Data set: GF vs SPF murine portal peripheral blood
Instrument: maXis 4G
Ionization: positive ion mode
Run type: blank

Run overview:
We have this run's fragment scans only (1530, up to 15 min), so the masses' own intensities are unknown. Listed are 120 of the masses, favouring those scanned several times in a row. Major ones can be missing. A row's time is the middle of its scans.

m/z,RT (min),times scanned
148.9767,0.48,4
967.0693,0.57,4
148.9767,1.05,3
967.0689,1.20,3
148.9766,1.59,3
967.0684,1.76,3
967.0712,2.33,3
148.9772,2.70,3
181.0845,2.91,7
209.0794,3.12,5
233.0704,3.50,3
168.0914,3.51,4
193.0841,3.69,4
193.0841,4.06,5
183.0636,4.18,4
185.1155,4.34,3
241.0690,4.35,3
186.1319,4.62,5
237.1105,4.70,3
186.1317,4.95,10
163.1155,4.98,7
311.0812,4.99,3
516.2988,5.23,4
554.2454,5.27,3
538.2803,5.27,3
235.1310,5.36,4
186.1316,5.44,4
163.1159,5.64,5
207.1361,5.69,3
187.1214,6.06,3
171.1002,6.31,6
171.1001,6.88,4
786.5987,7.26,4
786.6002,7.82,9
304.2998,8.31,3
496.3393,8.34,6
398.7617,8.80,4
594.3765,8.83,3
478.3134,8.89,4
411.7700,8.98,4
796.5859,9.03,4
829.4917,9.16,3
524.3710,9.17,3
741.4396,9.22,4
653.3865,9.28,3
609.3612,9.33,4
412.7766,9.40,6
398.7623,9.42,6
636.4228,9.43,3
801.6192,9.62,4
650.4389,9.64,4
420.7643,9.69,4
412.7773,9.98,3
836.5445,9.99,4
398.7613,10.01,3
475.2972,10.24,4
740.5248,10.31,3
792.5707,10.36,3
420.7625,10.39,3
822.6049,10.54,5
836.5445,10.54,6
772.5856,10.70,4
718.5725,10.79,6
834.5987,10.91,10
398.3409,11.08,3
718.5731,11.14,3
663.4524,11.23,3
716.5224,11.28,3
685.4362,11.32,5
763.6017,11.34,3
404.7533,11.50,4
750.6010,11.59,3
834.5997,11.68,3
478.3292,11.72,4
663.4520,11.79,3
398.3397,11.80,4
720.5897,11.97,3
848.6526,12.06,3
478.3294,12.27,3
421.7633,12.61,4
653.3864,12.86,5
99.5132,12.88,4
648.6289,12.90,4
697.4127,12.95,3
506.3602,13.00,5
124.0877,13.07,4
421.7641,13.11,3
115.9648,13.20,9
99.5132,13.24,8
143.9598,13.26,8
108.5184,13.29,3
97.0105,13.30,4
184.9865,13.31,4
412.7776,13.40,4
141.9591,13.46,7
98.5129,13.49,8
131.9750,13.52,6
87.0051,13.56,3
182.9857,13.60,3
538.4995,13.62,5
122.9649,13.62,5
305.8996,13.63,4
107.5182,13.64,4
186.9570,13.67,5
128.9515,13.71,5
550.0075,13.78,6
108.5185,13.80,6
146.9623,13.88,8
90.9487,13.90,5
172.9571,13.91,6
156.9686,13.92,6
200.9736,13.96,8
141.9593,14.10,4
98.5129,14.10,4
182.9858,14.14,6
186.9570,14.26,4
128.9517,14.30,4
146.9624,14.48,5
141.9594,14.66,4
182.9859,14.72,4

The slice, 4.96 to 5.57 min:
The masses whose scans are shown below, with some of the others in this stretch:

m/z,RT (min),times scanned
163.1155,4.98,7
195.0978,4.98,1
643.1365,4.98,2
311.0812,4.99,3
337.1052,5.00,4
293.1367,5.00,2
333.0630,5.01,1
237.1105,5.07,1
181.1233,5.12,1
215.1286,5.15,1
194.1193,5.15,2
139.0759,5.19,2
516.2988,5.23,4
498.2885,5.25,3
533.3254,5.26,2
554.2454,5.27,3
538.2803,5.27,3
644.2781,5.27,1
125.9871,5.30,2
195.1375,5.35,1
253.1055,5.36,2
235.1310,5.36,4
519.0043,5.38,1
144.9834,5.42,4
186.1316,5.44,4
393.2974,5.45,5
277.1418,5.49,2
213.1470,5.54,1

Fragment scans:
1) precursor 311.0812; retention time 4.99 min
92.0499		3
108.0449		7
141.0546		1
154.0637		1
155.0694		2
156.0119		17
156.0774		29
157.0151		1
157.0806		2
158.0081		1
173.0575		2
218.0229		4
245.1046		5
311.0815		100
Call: Sulfadimethoxine, C12H14N4O4S, [M+H]+, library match (level 2). SMILES COc1cc(NS(=O)(=O)c2ccc(N)cc2)nc(OC)n1 Alternative with the same formula: Sulfadoxine (COc1ncnc(NS(=O)(=O)c2ccc(N)cc2)c1OC).
Assigned peaks:
- 92.0499 = C6H6N+
- 108.0449 = C6H6NO+
- 156.0119 = C6H6NO2S+ (C6H9N3O2 lost)
- 156.0774 = C6H10N3O2+ (C6H5NO2S lost)
- 173.0575 = C6H9N2O4+ (C6H6N2S lost)
- 245.1046 = C12H13N4O2+ (H2O2S lost)
- 311.0815 = C12H15N4O4S+ precursor

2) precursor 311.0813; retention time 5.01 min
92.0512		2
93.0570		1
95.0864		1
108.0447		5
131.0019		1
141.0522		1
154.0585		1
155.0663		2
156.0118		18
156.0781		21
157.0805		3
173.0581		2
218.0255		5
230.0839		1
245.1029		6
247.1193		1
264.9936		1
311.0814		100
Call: Putatively Sulfadimethoxine (C12H14N4O4S, [M+H]+): COc1cc(NS(=O)(=O)c2ccc(N)cc2)nc(OC)n1 Ambiguous: Sulfadoxine (COc1ncnc(NS(=O)(=O)c2ccc(N)cc2)c1OC) fits too. Class: Benzenoids > Benzene and substituted derivatives.
Assigned peaks:
- 108.0447 = C6H6NO+
- 156.0118 = C6H6NO2S+ (C6H9N3O2 lost)
- 156.0781 = C6H10N3O2+ (C6H5NO2S lost)
- 218.0255 = C6H8N3O4S+ (C6H7N lost)
- 247.1193 = C12H15N4O2+ (O2S lost)
- 311.0814 = C12H15N4O4S+ precursor

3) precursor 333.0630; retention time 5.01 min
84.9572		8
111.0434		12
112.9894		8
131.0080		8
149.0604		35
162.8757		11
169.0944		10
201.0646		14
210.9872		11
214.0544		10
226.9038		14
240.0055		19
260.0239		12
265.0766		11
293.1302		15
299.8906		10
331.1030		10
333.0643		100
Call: Comes out with scan 1, and together they fit one molecule, C12H14N4O4S, as [M+H]+ there and [M+Na]+ here. So this ion is probably C12H14N4NaO4S+.

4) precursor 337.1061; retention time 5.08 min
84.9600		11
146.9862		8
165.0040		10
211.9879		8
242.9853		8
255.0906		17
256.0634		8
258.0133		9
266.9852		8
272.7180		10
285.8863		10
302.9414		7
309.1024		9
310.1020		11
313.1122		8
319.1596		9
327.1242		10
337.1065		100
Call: No confident match or formula.

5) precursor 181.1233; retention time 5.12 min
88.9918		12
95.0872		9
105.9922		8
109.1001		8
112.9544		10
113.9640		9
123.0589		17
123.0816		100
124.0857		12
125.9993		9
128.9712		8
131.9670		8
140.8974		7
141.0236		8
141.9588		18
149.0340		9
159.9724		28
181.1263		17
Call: Likely inorganic or metal-containing ion. A better scan would help confirm this. (p = 0.75)

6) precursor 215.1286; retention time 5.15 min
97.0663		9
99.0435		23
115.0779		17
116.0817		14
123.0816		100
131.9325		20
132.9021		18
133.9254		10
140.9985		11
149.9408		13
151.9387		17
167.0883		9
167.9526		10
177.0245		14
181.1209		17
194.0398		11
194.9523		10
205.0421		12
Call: Best ion formula, uncertain: C11H19O4+. A better scan would help confirm this.

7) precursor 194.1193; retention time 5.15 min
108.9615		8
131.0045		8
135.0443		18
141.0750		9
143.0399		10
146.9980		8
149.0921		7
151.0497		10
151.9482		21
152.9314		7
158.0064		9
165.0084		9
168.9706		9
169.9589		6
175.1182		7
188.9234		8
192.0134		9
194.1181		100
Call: Likely inorganic or metal-containing ion. A better scan would help confirm this. (p = 0.77)

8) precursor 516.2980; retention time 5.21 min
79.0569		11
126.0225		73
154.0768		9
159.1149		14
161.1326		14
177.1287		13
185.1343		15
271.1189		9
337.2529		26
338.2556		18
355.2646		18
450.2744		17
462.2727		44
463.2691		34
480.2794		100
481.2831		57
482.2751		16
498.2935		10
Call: Tentatively taurohyocholic acid, CC(CCC(=O)NCCS(=O)(=O)O)C1CCC2C3C(O)C(O)C4CC(O)CCC4(C)C3CCC12C (C26H45NO7S, [M+H]+). (p = 0.53). Likely class: Steroids and steroid derivatives.
Assigned peaks:
- 126.0225 = C2H8NO3S+
- 161.1326 = C12H17+
- 177.1287 = C12H17O+
- 185.1343 = C14H17+
- 271.1189 = C13H19O6+
- 337.2529 = C24H33O+
- 338.2556 = C16H36NO6+ (C10H10OS lost)
- 355.2646 = C24H35O2+
- 462.2727 = C26H40NO4S+ (3 H2O lost)
- 480.2794 = C26H42NO5S+ (2 H2O lost)
- 482.2751 = C26H42O6S+•
- 498.2935 = C26H44NO6S+ (H2O lost)
Structure candidates for C26H45NO7S [M+H]+, most likely first:
- taurohyocholic acid, CC(CCC(=O)NCCS(=O)(=O)O)C1CCC2C3C(O)C(O)C4CC(O)CCC4(C)C3CCC12C, p=0.53
- CC(CCC(=O)NCCS(=O)(=O)O)C1CCC2C3CC(O)C4CC(O)CCC4(C)C3CC(O)C12C, p=0.07
- CC(CCC(=O)NCCS(=O)(=O)O)C1CCC2C3(O)CCC4CC(O)CCC4(C)C3CC(O)C12C, p=0.05
- none of these, p=0.35

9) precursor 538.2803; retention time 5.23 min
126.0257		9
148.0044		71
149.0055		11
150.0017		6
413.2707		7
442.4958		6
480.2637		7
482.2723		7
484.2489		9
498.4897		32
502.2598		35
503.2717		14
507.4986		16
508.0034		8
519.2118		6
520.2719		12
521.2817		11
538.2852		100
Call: Elutes with scan 8, and the two masses fit one molecule, C26H45NO7S, as [M+H]+ there and [M+Na]+ here. From this scan alone: [M+Na]+ of C26H45NO7S; a weak lead is Taurocholic acid, CC(CCC(=O)NCCS(=O)(=O)O)C1CCC2C3C(O)CC4CC(O)CCC4(C)C3CC(O)C12C or something close to it. (p = 0.58). Likely class: Steroids and steroid derivatives.
Assigned peaks:
- 520.2719 = C26H43NNaO6S+ (H2O lost)
- 521.2817 = C26H44NNaO6S+•
- 538.2852 = C26H45NNaO7S+ precursor

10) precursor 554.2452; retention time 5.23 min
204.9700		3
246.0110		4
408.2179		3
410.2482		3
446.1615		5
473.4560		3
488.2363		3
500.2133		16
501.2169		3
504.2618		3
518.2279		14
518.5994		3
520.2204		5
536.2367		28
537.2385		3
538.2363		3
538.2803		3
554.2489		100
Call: Precursor loses H2O to 536.2367, 2 H2O to 518.2279.

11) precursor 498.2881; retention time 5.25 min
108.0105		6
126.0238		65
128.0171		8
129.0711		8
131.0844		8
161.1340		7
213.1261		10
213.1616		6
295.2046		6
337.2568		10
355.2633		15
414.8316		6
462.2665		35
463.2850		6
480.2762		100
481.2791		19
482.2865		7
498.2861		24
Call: Elutes with scan 8, and together they fit one molecule, C26H45NO7S, as [M+H]+ there and [M+H-H2O]+ here. So this ion is probably C26H44NO6S+.

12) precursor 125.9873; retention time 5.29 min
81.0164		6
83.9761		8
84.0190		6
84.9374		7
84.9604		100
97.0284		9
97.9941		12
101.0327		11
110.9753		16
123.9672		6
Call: Likely inorganic or metal-containing ion. A better scan would help confirm this. (p = 0.64)

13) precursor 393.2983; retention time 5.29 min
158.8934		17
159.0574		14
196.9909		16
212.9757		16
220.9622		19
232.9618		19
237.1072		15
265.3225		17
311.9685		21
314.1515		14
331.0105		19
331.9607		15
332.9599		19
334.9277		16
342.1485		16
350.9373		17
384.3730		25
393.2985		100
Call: Best ion formula, uncertain: C22H42NaO4+. This ion alone may not settle the call. Much of the strong signal is not assigned to this ion.

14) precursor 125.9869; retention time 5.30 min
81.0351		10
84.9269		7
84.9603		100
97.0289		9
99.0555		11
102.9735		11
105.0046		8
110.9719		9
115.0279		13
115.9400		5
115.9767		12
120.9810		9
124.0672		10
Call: Likely inorganic or metal-containing ion. A better scan would help confirm this. (p = 0.71)

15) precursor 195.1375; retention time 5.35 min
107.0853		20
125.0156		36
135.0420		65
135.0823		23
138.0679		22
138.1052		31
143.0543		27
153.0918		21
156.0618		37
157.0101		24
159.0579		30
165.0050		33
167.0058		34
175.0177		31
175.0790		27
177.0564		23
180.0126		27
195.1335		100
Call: Precursor loses C3H6 to 153.0918.

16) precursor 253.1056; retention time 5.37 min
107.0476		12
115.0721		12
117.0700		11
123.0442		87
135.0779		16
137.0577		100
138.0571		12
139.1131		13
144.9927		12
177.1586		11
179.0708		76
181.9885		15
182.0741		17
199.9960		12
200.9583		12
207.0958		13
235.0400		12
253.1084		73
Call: Precursor loses C6H10O4 to 107.0476.

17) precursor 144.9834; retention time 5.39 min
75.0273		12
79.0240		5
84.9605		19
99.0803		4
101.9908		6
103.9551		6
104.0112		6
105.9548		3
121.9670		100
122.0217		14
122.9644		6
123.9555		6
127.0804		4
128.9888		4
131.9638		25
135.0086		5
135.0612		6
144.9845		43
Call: Probably not a sample metabolite as such: chromium adduct ion, CrC2H7NO3+. A better scan would help confirm this. (p = 0.84)

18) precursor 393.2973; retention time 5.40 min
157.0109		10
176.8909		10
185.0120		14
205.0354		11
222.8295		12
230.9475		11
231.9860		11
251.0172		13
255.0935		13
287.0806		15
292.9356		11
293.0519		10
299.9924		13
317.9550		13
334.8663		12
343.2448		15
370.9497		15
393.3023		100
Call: Ion formula C22H42NaO4+; adduct and structure open. This ion alone may not settle the call. Much of the strong signal is not assigned to this ion.

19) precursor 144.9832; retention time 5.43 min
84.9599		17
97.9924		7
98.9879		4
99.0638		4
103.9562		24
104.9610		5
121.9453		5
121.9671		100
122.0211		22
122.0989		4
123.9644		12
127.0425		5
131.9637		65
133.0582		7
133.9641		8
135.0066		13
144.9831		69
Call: Probably not a sample metabolite as such: chromium adduct ion, CrC2H7NO3+. A better scan would help confirm this. (p = 0.84)

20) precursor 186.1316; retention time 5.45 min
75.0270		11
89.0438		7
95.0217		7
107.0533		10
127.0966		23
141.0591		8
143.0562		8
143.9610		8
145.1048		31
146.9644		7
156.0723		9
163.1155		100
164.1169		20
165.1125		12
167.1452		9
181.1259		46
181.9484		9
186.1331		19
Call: Unassigned.

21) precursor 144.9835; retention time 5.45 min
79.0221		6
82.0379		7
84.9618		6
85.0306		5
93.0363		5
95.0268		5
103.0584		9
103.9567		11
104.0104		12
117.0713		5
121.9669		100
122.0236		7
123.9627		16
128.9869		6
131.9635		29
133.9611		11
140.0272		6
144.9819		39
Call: Probably not a sample metabolite as such: chromium adduct ion, CrC2H7NO3+. (p = 0.86)

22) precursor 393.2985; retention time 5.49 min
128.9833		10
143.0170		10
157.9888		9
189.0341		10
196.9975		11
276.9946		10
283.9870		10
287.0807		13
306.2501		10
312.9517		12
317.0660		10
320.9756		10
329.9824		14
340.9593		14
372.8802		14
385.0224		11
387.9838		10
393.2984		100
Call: Best ion formula, uncertain: C22H42NaO4+. This ion alone may not settle the call.

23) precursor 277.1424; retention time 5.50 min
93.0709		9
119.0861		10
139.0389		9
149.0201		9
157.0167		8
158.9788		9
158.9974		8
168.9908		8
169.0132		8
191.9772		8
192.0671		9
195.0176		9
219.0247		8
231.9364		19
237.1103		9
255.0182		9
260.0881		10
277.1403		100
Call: Unknown.

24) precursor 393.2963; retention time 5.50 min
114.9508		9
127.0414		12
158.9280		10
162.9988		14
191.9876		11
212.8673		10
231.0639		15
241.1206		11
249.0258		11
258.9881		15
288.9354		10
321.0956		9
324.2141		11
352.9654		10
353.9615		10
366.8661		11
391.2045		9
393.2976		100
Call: Best ion formula, uncertain: C22H42NaO4+. This ion alone may not settle the call. Much of the strong signal is not assigned to this ion.

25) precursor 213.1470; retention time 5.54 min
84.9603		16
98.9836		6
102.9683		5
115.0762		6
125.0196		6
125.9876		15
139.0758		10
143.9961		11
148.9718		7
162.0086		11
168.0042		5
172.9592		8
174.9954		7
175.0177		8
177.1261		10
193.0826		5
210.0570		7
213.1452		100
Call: Precursor loses 2 H2O to 177.1261.

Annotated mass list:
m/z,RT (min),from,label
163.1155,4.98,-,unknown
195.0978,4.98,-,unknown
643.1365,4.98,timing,"probably [2M+Na]+ of the molecule that gives 311.0812 (putatively Sulfadimethoxine or an isomer), often an added standard"
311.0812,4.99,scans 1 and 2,"putatively Sulfadimethoxine or an isomer, C12H14N4O4S [M+H]+, often an added standard"
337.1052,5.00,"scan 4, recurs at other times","unknown (perhaps background, or a peak's tail)"
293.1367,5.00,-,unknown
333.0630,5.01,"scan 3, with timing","probably [M+Na]+ of the molecule that gives 311.0812 (putatively Sulfadimethoxine or an isomer), often an added standard"
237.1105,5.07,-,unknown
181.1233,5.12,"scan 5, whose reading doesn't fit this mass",unknown
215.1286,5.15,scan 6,tentatively C11H19O4+
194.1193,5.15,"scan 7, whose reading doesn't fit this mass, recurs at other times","unknown (perhaps background, or a peak's tail)"
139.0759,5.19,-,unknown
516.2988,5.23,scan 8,"tentatively taurohyocholic acid, C26H45NO7S [M+H]+"
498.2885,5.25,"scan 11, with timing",probably [M+H-H2O]+ of the molecule that gives 516.2988 (tentatively taurohyocholic acid)
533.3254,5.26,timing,probably [M+NH4]+ of the molecule that gives 516.2988 (tentatively taurohyocholic acid)
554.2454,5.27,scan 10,unknown
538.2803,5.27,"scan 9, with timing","tentatively Taurocholic acid or an isomer, C26H45NO7S [M+Na]+, though it may just be [M+Na]+ of the molecule that gives 516.2988 (tentatively taurohyocholic acid)"
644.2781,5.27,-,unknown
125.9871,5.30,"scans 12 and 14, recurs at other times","probably an inorganic or metal-containing ion (perhaps background, or a peak's tail)"
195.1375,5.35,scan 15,unknown
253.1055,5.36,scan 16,unknown
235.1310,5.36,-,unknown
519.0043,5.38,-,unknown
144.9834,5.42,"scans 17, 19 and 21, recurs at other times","probably a chromium adduct ion (perhaps background, or a peak's tail)"
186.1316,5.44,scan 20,unknown
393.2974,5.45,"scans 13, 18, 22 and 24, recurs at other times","tentatively C22H42NaO4+ (the spectrum may be mixed) (perhaps background, or a peak's tail)"
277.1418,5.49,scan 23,unknown
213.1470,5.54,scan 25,unknown

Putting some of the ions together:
- At 4.99 min, 3 masses probably come from one molecule, putatively Sulfadimethoxine or an isomer (C12H14N4O4S), often an added standard: 311.0812 [M+H]+, 333.0630 [M+Na]+ and 643.1365 [2M+Na]+.
- At 5.23 min, 3 masses probably come from one molecule, tentatively taurohyocholic acid (C26H45NO7S): 516.2988 [M+H]+, 533.3254 [M+NH4]+ and 498.2885 [M+H-H2O]+.